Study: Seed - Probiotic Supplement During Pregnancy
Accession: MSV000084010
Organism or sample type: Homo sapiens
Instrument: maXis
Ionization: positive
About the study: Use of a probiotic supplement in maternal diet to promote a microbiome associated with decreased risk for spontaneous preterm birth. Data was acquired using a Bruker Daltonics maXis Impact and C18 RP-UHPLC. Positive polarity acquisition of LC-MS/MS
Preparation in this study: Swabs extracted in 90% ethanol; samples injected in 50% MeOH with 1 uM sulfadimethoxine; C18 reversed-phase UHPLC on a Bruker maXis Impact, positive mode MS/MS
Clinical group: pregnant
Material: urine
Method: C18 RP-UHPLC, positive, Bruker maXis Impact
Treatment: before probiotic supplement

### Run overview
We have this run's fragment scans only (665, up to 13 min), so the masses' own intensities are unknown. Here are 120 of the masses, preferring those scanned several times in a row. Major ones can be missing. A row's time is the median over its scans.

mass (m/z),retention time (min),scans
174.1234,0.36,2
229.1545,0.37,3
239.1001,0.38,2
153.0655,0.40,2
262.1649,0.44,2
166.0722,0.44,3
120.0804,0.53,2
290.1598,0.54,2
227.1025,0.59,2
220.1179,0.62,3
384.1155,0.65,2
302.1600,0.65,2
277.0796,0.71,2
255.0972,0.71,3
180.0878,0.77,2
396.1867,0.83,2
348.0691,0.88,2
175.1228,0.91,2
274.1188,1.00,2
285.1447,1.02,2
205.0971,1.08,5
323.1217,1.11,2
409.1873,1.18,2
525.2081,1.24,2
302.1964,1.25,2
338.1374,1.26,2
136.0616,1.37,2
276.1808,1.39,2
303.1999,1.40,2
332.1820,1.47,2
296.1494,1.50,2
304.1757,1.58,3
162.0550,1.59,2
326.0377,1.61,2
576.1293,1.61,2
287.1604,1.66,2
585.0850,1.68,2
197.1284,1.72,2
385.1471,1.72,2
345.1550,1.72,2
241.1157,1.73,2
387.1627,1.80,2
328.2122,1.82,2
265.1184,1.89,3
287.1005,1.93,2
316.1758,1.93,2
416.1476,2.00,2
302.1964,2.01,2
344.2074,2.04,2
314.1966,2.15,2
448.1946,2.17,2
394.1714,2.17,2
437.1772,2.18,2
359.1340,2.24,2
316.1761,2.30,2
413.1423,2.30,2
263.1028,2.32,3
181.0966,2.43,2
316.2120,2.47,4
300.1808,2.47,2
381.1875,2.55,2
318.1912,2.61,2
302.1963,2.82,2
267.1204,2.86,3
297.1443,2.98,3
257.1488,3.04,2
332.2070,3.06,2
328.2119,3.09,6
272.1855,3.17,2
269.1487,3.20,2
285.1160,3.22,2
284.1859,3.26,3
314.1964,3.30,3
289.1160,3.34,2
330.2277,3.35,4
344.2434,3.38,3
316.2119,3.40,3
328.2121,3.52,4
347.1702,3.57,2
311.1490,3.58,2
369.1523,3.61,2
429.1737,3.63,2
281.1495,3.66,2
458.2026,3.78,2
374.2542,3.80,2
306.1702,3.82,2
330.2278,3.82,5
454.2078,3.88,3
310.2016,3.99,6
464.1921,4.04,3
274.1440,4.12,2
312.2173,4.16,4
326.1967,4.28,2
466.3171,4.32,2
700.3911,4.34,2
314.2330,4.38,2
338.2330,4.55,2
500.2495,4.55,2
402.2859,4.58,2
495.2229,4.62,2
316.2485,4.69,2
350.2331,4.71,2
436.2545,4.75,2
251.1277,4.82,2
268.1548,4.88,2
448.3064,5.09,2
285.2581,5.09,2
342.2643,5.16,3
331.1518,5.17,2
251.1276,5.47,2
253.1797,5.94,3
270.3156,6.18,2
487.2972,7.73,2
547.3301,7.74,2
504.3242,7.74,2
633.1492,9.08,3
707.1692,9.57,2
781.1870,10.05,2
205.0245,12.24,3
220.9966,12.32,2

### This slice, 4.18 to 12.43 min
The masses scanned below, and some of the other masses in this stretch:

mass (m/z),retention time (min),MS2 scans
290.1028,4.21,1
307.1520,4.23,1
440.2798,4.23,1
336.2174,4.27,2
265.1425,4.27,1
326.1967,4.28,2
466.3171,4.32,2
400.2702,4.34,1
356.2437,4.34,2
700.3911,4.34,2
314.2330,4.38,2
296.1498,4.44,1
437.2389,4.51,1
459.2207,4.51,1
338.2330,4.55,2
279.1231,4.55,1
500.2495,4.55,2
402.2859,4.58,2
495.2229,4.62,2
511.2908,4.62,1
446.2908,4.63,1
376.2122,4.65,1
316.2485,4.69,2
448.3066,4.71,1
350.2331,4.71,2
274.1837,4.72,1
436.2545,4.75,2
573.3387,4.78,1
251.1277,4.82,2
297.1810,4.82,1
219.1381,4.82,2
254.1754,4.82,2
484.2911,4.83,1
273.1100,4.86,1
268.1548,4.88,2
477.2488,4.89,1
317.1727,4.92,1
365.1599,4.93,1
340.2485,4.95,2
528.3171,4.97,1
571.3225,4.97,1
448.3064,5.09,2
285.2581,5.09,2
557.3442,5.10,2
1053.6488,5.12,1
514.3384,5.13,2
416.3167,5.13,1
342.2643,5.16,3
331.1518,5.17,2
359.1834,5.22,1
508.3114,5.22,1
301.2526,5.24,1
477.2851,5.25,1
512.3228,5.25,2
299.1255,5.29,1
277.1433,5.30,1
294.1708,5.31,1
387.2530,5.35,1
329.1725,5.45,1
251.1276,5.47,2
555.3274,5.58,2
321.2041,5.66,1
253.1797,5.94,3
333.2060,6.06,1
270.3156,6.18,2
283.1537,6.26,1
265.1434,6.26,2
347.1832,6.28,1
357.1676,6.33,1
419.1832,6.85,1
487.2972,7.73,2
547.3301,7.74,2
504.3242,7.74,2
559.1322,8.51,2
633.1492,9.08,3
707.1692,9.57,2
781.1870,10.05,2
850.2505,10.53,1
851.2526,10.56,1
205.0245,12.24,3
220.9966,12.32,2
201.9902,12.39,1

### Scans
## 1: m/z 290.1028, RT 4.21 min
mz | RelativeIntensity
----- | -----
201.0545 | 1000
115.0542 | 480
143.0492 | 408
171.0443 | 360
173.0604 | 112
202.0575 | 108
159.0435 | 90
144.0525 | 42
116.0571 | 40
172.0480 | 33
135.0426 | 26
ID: Ion formula C15H16NO5+; adduct and structure open. Class: Carboxylic acids and derivatives.
Peak assignments: m/z 115.0542 C9H7+; m/z 143.0492 C10H7O+; m/z 159.0435 C10H7O2+; m/z 171.0443 C11H7O2+; m/z 201.0545 C12H9O3+ loss of C3H7NO2

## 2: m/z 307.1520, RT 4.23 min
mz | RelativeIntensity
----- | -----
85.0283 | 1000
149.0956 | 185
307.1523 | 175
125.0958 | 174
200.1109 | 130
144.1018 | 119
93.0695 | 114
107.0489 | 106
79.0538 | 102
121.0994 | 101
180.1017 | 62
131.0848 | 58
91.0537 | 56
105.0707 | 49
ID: Tentative composition C15H24NaO5+. The call may need more than this one scan.
Peak assignments: m/z 79.0538 C6H7+; m/z 85.0283 C4H5O2+; m/z 91.0537 C7H7+; m/z 93.0695 C7H9+; m/z 107.0489 C7H7O+; m/z 125.0958 C8H13O+; m/z 131.0848 C10H11+; m/z 149.0956 C10H13O+; m/z 307.1523 C15H24NaO5+ (precursor)

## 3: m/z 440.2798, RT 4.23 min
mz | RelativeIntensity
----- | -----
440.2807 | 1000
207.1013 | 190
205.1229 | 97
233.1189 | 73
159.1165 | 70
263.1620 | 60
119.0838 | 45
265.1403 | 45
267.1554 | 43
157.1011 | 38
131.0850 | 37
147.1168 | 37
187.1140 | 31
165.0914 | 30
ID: Tentative composition C27H38NO4+.
Peak assignments: m/z 131.0850 C10H11+; m/z 147.1168 C11H15+; m/z 157.1011 C12H13+; m/z 159.1165 C12H15+; m/z 165.0914 C10H13O2+; m/z 205.1229 C13H17O2+; m/z 207.1013 C12H15O3+; m/z 233.1189 C17H15N+•; m/z 440.2807 C27H38NO4+ (precursor)

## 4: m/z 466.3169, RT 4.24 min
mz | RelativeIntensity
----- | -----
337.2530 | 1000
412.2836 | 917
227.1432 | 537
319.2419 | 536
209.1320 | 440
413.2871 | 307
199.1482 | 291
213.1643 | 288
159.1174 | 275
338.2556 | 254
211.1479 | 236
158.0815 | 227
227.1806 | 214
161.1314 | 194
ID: [M+H]+ of glycocholic acid (C26H43NO6); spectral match. CC(CCC(=O)NCC(=O)O)C1CCC2C3C(O)CC4CC(O)CCC4(C)C3CC(O)C12C. (Lipids and lipid-like molecules > Steroids and steroid derivatives).
Peak assignments: m/z 158.0815 C7H12NO3+; m/z 159.1174 C12H15+; m/z 161.1314 C12H17+; m/z 199.1482 C15H19+; m/z 209.1320 C16H17+; m/z 211.1479 C16H19+; m/z 213.1643 C16H21+; m/z 227.1432 C16H19O+; m/z 319.2419 C24H31+; m/z 337.2530 C24H33O+; m/z 412.2836 C26H38NO3+ loss of 3 H2O

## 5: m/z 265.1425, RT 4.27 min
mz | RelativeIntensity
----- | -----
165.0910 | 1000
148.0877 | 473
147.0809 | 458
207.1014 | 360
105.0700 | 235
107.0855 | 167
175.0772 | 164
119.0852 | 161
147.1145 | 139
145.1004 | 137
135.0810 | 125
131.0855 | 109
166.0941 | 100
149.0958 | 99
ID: Tentative composition C15H21O4+.
Peak assignments: m/z 105.0700 C8H9+; m/z 107.0855 C8H11+; m/z 119.0852 C9H11+; m/z 131.0855 C10H11+; m/z 135.0810 C9H11O+; m/z 145.1004 C11H13+; m/z 147.0809 C10H11O+; m/z 148.0877 C10H12O+•; m/z 149.0958 C10H13O+; m/z 165.0910 C10H13O2+; m/z 207.1014 C12H15O3+ loss of C3H6O

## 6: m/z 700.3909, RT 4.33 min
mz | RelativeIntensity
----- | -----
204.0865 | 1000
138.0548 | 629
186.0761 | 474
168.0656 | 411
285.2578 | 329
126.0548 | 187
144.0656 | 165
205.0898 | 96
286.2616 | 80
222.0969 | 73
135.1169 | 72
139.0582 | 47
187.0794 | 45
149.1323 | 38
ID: Ion formula C35H58NO13+; adduct and structure open. Class: Steroids and steroid derivatives.
Peak assignments: m/z 126.0548 C6H8NO2+; m/z 135.1169 C10H15+; m/z 138.0548 C7H8NO2+; m/z 144.0656 C6H10NO3+; m/z 168.0656 C8H10NO3+; m/z 186.0761 C8H12NO4+; m/z 204.0865 C8H14NO5+; m/z 222.0969 C8H16NO6+; m/z 285.2578 C21H33+

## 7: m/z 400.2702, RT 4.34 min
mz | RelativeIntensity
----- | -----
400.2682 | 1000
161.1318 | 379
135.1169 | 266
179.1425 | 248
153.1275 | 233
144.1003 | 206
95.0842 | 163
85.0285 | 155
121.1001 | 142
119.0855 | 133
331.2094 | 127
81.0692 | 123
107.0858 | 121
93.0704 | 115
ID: Level 3: CAR 14:2;O2 | C21H37NO6 | [M+H]+.
Peak assignments: m/z 81.0692 C6H9+; m/z 85.0285 C4H5O2+; m/z 93.0704 C7H9+; m/z 107.0858 C8H11+; m/z 119.0855 C9H11+; m/z 121.1001 C9H13+; m/z 135.1169 C10H15+; m/z 153.1275 C10H17O+; m/z 161.1318 C12H17+; m/z 179.1425 C12H19O+; m/z 331.2094 C17H31O6+ loss of C4H7N; m/z 400.2682 C21H38NO6+ (precursor)

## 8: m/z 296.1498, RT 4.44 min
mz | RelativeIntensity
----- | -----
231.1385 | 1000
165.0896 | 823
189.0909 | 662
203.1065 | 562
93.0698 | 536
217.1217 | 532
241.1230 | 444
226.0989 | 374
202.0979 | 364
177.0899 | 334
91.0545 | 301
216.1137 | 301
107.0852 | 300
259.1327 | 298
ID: Tentative composition C15H22NO5+.
Peak assignments: m/z 91.0545 C7H7+; m/z 93.0698 C7H9+; m/z 107.0852 C8H11+; m/z 177.0899 C11H13O2+; m/z 189.0909 C12H13O2+; m/z 202.0979 C13H14O2+•; m/z 203.1065 C13H15O2+ loss of C2H7NO3; m/z 216.1137 C14H16O2+•; m/z 217.1217 C14H17O2+ loss of CH5NO3; m/z 226.0989 C15H14O2+•

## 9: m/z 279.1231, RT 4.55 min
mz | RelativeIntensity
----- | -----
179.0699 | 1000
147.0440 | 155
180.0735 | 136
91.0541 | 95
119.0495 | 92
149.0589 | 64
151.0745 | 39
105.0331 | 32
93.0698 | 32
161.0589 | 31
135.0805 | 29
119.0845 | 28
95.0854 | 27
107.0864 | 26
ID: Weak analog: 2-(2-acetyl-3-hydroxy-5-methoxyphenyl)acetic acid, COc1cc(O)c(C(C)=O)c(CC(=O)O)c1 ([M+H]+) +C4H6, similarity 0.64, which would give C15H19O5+. Candidate ion formulas, none certain: C15H19O5+ 0.72. Top candidate: [M+H]+ of C15H18O5. Assuming C15H19O5+: fragments: 179.0699 C10H11O3+, 149.0589 C9H9O2+, 147.0440 C9H7O2+, 119.0495 C8H7O+, 91.0541 C7H7+.

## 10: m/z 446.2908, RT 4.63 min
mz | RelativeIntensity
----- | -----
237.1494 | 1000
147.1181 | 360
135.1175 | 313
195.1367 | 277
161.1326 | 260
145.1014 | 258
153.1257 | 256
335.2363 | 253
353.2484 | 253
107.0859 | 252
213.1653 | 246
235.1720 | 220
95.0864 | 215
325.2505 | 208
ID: Tentative composition C26H40NO5+. Another ion of the same compound would help confirm this.

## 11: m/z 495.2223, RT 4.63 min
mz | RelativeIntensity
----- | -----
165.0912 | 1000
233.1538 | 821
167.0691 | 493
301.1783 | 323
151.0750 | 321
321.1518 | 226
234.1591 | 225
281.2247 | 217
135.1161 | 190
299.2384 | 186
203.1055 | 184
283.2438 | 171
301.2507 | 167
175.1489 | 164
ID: Tentative composition C25H35O10+.
Peak assignments: m/z 135.1161 C10H15+; m/z 151.0750 C9H11O2+; m/z 165.0912 C10H13O2+; m/z 167.0691 C9H11O3+; m/z 203.1055 C13H15O2+; m/z 233.1538 C15H21O2+; m/z 281.2247 C21H29+; m/z 301.1783 C19H25O3+; m/z 301.2507 C21H33O+

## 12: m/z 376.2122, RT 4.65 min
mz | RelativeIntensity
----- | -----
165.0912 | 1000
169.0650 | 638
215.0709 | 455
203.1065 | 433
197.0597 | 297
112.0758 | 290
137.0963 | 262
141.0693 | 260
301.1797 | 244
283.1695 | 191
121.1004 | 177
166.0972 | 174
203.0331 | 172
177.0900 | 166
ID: Tentative composition C21H30NO5+.
Peak assignments: m/z 112.0758 C6H10NO+; m/z 121.1004 C9H13+; m/z 137.0963 C9H13O+; m/z 141.0693 C11H9+; m/z 165.0912 C10H13O2+; m/z 169.0650 C12H9O+; m/z 177.0900 C11H13O2+; m/z 197.0597 C13H9O2+; m/z 203.0331 C11H7O4+; m/z 203.1065 C13H15O2+; m/z 283.1695 C19H23O2+ loss of C2H7NO3; m/z 301.1797 C19H25O3+ loss of C2H5NO2

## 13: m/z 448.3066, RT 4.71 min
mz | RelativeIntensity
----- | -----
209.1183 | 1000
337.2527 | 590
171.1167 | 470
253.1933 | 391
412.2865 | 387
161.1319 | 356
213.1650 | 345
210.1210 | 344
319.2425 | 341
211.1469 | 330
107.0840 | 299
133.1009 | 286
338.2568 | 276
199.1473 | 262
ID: Ion formula C26H42NO5+; adduct and structure open.

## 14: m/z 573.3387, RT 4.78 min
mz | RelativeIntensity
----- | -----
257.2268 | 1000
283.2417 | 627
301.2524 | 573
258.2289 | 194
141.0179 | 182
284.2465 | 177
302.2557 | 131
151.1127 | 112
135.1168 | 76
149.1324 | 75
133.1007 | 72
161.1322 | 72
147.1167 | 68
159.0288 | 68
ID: Low-mass fragments fit 161.1322 C12H17+, 149.1324 C11H17+, 147.1167 C11H15+, 135.1168 C10H15+, 133.1007 C10H13+.

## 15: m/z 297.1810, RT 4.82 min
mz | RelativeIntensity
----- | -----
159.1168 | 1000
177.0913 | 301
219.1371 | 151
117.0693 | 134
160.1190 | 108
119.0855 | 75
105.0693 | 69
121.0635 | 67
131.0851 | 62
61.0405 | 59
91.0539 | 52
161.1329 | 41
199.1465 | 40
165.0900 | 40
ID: Tentative composition C15H25N2O4+. The call may need more than this one scan.
Peak assignments: m/z 91.0539 C7H7+; m/z 105.0693 C8H9+; m/z 117.0693 C9H9+; m/z 119.0855 C9H11+; m/z 131.0851 C10H11+; m/z 159.1168 C12H15+; m/z 161.1329 C12H17+; m/z 165.0900 C10H13O2+; m/z 177.0913 C11H13O2+; m/z 219.1371 C14H19O2+ loss of CH6N2O2

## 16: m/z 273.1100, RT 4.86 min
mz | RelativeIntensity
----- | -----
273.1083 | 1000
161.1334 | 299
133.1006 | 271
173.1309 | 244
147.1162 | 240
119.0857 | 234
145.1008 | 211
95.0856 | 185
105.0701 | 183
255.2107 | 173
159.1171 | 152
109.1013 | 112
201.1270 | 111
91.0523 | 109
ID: Tentative composition C14H18NaO4+.
Peak assignments: m/z 95.0856 C7H11+; m/z 105.0701 C8H9+; m/z 109.1013 C8H13+; m/z 119.0857 C9H11+; m/z 133.1006 C10H13+; m/z 145.1008 C11H13+; m/z 147.1162 C11H15+; m/z 159.1171 C12H15+; m/z 273.1083 C14H18NaO4+ (precursor)

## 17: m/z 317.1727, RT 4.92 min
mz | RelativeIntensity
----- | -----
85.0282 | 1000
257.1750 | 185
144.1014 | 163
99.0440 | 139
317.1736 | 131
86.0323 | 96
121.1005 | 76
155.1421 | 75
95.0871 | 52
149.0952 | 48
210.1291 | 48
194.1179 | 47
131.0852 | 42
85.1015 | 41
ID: Tentative composition C17H26NaO4+.
Peak assignments: m/z 85.0282 C4H5O2+; m/z 85.1015 C6H13+; m/z 99.0440 C5H7O2+; m/z 121.1005 C9H13+; m/z 131.0852 C10H11+; m/z 149.0952 C10H13O+; m/z 155.1421 C10H19O+; m/z 257.1750 C14H25O4+ loss of C3HNa; m/z 317.1736 C17H26NaO4+ (precursor)

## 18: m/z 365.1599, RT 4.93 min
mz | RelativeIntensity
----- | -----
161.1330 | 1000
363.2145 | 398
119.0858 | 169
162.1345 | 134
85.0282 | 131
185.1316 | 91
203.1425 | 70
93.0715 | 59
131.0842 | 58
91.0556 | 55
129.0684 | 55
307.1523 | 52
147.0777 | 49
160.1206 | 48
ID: C19H25O7+; most likely C19H24O7 as [M+H]+. No structure assigned.
Candidates, with the chance of each: CC(C)Cc1ccc(C(C)C(=O)OC2OC(C(=O)O)C(O)C(O)C2O)cc1 as [M+H-H2O]+ (15%); CC(C)Cc1ccc(C(C)C(=O)OCC(O)C2OC(=O)C(O)=C2O)cc1 as [M+H]+ (5%); CC(C)Cc1ccc(C(C)C(=O)OC(CO)C2OC(=O)C(O)=C2O)cc1 as [M+H]+ (4%); none of these (76%)
Peak assignments: m/z 85.0282 C4H5O2+; m/z 119.0858 C9H11+; m/z 161.1330 C12H17+; m/z 185.1316 C14H17+; m/z 203.1425 C14H19O+; m/z 307.1523 C17H23O5+ loss of C2H2O2

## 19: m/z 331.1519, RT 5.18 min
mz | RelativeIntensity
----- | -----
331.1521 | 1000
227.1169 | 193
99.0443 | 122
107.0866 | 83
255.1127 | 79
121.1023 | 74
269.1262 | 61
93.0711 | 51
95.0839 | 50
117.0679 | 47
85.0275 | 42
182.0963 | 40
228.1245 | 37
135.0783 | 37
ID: Tentative composition C17H24NaO5+.

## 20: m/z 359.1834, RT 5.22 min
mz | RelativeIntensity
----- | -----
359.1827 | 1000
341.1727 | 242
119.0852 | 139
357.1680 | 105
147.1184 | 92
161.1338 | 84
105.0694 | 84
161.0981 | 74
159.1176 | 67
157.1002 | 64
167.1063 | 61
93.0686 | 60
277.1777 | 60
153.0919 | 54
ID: Tentative composition C19H28NaO5+.
Peak assignments: m/z 105.0694 C8H9+; m/z 119.0852 C9H11+; m/z 157.1002 C12H13+; m/z 167.1063 C10H15O2+; m/z 277.1777 C15H26NaO3+ loss of C4H2O2; m/z 341.1727 C19H26NaO4+ loss of H2O; m/z 359.1827 C19H28NaO5+ (precursor)

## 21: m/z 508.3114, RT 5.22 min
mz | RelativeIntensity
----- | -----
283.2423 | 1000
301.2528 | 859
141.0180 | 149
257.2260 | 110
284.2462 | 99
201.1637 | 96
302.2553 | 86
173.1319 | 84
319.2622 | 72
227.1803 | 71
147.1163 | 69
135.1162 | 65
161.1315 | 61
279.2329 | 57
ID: C24H46NO10+; most likely C24H42O10 as [M+NH4]+. No structure assigned. Class: Fatty Acyls. Another ion of the same compound would help confirm this.
Peak assignments: m/z 135.1162 C10H15+; m/z 141.0180 C6H5O4+; m/z 147.1163 C11H15+; m/z 161.1315 C12H17+; m/z 173.1319 C13H17+; m/z 201.1637 C15H21+; m/z 257.2260 C19H29+; m/z 283.2423 C21H31+; m/z 301.2528 C21H33O+; m/z 319.2622 C21H35O2+

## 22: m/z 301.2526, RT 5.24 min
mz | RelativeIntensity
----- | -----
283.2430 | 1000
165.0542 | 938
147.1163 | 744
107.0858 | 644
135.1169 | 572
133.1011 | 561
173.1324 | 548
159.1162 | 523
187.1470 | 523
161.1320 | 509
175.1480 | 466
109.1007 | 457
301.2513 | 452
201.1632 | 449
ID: Ion formula C21H33O+; adduct and structure open.
Candidates for C21H32O [M+H]+, with the chance of each: Allylestrenol, C=CCC1(O)CCC2C3CCC4=CCCCC4C3CCC21C (22%); C=C=C1CCC2C3CCC4CC(O)CCC4(C)C3CCC12C (17%); CC1=CC2=CCC3C(CCC4(C)C3CCC4(C)O)C2(C)CC1 (6%); C=CC1CCC2C3CC=C4CCC(O)CC4(C)C3CCC12C (4%); CC=C1CCC2C3CCC4CCCCC4(C)C3C(=O)CC12C (in silico) (3%); none of these (48%)
Peak assignments: m/z 107.0858 C8H11+; m/z 109.1007 C8H13+; m/z 133.1011 C10H13+; m/z 135.1169 C10H15+; m/z 147.1163 C11H15+; m/z 159.1162 C12H15+; m/z 161.1320 C12H17+; m/z 173.1324 C13H17+; m/z 175.1480 C13H19+; m/z 187.1470 C14H19+; m/z 201.1632 C15H21+; m/z 301.2513 C21H33O+ (precursor)

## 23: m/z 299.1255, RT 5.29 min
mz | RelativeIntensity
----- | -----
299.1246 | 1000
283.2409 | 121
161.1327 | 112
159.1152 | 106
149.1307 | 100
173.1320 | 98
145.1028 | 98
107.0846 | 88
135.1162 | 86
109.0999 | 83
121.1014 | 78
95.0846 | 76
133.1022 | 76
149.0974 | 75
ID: Tentative composition C16H20NaO4+.

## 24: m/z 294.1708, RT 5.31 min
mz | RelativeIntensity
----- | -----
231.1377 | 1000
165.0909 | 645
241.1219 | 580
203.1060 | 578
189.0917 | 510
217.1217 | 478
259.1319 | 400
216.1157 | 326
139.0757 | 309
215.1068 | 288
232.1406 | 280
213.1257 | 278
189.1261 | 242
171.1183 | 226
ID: C16H24NO4+; most likely C16H20O4 as [M+NH4]+. No structure assigned.
Candidates for C16H20O4 [M+NH4]+, with the chance of each: CC1=C(C)C(=O)C(CCC2(C)CCC(=O)O2)=C(C)C1=O (38%); CC(=CCC1=C(C)C(=O)C(C)=C(C)C1=O)CCC(=O)O (11%); none of these (51%)
Peak assignments: m/z 139.0757 C8H11O2+; m/z 165.0909 C10H13O2+; m/z 189.1261 C13H17O+; m/z 203.1060 C13H15O2+ loss of C3H9NO2; m/z 215.1068 C14H15O2+; m/z 217.1217 C14H17O2+ loss of C2H7NO2; m/z 231.1377 C15H19O2+ loss of CH5NO2; m/z 241.1219 C16H17O2+ loss of 2 H2O + NH3; m/z 259.1319 C16H19O3+ loss of H2O + NH3

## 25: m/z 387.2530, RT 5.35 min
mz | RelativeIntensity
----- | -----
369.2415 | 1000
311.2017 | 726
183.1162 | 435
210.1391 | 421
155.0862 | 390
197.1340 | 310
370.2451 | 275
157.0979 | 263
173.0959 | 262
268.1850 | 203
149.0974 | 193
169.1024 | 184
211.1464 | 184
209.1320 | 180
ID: Neutral losses: H2O to 369.2415.

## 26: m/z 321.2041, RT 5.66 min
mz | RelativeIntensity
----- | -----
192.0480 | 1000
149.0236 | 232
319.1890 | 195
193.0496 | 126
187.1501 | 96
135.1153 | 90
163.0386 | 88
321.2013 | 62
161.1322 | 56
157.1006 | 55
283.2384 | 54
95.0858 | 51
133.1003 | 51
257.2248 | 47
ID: Low-mass fragments fit 161.1322 C12H17+, 157.1006 C12H13+, 133.1003 C10H13+, 95.0858 C7H11+.

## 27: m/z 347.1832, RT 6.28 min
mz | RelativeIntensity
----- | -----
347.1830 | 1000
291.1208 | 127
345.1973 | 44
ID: C18H28NaO5+; most likely C18H28O5 as [M+Na]+. No structure assigned. Another ion of the same compound would help confirm this.
Peak assignments: m/z 291.1208 C14H20NaO5+ loss of C4H8; m/z 347.1830 C18H28NaO5+ (precursor)

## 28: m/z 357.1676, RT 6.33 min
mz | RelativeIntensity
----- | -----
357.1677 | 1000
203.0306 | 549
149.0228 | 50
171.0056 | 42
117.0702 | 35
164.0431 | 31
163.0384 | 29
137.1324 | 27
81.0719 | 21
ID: Tentative composition C19H26NaO5+.
Peak assignments: m/z 117.0702 C9H9+; m/z 137.1324 C10H17+; m/z 149.0228 C8H5O3+; m/z 163.0384 C9H7O3+; m/z 203.0306 C9H8NaO4+; m/z 357.1677 C19H26NaO5+ (precursor)

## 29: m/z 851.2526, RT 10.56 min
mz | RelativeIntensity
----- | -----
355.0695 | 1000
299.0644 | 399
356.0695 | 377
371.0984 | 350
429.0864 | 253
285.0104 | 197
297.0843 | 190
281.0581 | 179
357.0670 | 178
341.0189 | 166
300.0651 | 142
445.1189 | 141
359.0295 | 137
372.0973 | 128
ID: Likely siloxane background ion.

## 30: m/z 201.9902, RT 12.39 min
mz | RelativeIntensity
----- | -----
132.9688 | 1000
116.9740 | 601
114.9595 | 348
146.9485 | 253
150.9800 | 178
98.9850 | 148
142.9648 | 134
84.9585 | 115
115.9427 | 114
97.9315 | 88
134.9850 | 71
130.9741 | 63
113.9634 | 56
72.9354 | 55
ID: Likely inorganic or metal-containing ion.

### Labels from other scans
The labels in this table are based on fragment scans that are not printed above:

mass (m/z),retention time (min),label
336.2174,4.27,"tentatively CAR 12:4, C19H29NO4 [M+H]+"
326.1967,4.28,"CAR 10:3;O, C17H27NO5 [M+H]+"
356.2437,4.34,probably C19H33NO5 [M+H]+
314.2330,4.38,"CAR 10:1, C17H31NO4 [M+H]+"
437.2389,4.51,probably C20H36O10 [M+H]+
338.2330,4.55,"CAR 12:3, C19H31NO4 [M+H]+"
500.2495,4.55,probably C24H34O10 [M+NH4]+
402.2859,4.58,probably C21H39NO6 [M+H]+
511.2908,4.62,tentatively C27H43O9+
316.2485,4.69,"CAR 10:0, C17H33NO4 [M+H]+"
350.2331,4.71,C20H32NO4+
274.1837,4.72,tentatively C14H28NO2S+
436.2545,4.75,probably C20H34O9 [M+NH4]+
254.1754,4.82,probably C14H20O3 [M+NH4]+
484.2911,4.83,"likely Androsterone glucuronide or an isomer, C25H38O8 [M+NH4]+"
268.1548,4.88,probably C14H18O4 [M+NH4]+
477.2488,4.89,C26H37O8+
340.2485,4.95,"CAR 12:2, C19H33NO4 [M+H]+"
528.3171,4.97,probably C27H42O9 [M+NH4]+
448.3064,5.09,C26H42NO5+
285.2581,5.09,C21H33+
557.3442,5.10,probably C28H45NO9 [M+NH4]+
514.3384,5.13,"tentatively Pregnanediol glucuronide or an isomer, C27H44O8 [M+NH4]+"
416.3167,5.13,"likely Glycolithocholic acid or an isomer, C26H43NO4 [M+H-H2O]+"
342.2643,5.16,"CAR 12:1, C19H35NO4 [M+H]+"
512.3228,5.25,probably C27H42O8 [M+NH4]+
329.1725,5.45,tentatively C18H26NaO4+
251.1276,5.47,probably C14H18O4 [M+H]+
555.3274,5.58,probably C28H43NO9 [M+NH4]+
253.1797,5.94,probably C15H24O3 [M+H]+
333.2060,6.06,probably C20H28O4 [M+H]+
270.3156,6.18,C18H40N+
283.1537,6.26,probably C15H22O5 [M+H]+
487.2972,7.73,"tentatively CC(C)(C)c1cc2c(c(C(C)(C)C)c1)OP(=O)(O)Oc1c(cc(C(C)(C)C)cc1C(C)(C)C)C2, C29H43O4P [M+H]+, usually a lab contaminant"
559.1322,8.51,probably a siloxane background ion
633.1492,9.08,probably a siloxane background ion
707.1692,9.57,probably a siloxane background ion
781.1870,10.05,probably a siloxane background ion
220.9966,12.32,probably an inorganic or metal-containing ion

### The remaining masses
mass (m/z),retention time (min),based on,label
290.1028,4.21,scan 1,C15H16NO5+
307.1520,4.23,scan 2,tentatively C15H24NaO5+
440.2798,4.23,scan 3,tentatively C27H38NO4+
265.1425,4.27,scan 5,tentatively C15H21O4+
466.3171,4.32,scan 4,"putatively glycocholic acid, C26H43NO6 [M+H]+"
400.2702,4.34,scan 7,"CAR 14:2;O2, C21H37NO6 [M+H]+"
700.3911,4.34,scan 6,C35H58NO13+
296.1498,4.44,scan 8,tentatively C15H22NO5+
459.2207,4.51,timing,probably [M+Na]+ of the molecule that gives 437.2389 (C20H36O10)
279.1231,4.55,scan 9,unlabelled
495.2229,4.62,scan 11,tentatively C25H35O10+
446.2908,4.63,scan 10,tentatively C26H40NO5+
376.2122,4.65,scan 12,tentatively C21H30NO5+
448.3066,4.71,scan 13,probably C26H42NO5+
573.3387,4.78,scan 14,unlabelled
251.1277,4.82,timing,probably [M+H]+ of the molecule that gives 268.1548 (C14H18O4)
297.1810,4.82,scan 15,tentatively C15H25N2O4+
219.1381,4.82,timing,probably [M+H-H2O]+ of the molecule that gives 254.1754 (C14H20O3)
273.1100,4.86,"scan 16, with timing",probably [M+Na]+ of the molecule that gives 268.1548 (C14H18O4)
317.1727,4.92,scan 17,tentatively C17H26NaO4+
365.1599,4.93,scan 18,probably C19H24O7 [M+H]+
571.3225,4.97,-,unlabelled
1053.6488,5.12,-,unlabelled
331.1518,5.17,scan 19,tentatively C17H24NaO5+
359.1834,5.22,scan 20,tentatively C19H28NaO5+
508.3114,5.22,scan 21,probably C24H42O10 [M+NH4]+
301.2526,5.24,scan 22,C21H33O+
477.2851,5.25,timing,probably [M+H-H2O]+ of the molecule that gives 512.3228 (C27H42O8)
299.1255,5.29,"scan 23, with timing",probably [M+Na]+ of the molecule that gives 294.1708 (C16H20O4)
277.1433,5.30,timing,probably [M+H]+ of the molecule that gives 294.1708 (C16H20O4)
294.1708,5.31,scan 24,probably C16H20O4 [M+NH4]+
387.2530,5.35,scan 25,unlabelled
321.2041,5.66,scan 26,unlabelled
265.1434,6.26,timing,probably [M+H-H2O]+ of the molecule that gives 283.1537 (C15H22O5)
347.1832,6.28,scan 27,probably C18H28O5 [M+Na]+
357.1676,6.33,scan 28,tentatively C19H26NaO5+
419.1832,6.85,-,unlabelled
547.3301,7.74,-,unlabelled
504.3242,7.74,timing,"probably [M+NH4]+ of the molecule that gives 487.2972 (C29H43O4P), usually a lab contaminant"
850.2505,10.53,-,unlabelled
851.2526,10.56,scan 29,probably a siloxane background ion
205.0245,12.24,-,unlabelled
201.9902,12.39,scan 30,probably an inorganic or metal-containing ion

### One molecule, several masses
- At 4.51 min, 2 masses probably come from one molecule, C20H36O10: 437.2389 [M+H]+ and 459.2207 [M+Na]+.
- At 4.82 min, 2 masses probably come from one molecule, C14H20O3: 254.1754 [M+NH4]+ and 219.1381 [M+H-H2O]+.
- At 4.88 min, 3 masses probably come from one molecule, C14H18O4: 268.1548 [M+NH4]+, 251.1277 [M+H]+ and 273.1100 [M+Na]+.
- At 5.25 min, 2 masses probably come from one molecule, C27H42O8: 512.3228 [M+NH4]+ and 477.2851 [M+H-H2O]+.
- At 5.31 min, 3 masses probably come from one molecule, C16H20O4: 294.1708 [M+NH4]+, 277.1433 [M+H]+ and 299.1255 [M+Na]+.
- At 6.26 min, 2 masses probably come from one molecule, C15H22O5: 283.1537 [M+H]+ and 265.1434 [M+H-H2O]+.
- At 7.73 min, 2 masses probably come from one molecule, tentatively CC(C)(C)c1cc2c(c(C(C)(C)C)c1)OP(=O)(O)Oc1c(cc(C(C)(C)C)cc1C(C)(C)C)C2 (C29H43O4P), usually a lab contaminant: 487.2972 [M+H]+ and 504.3242 [M+NH4]+.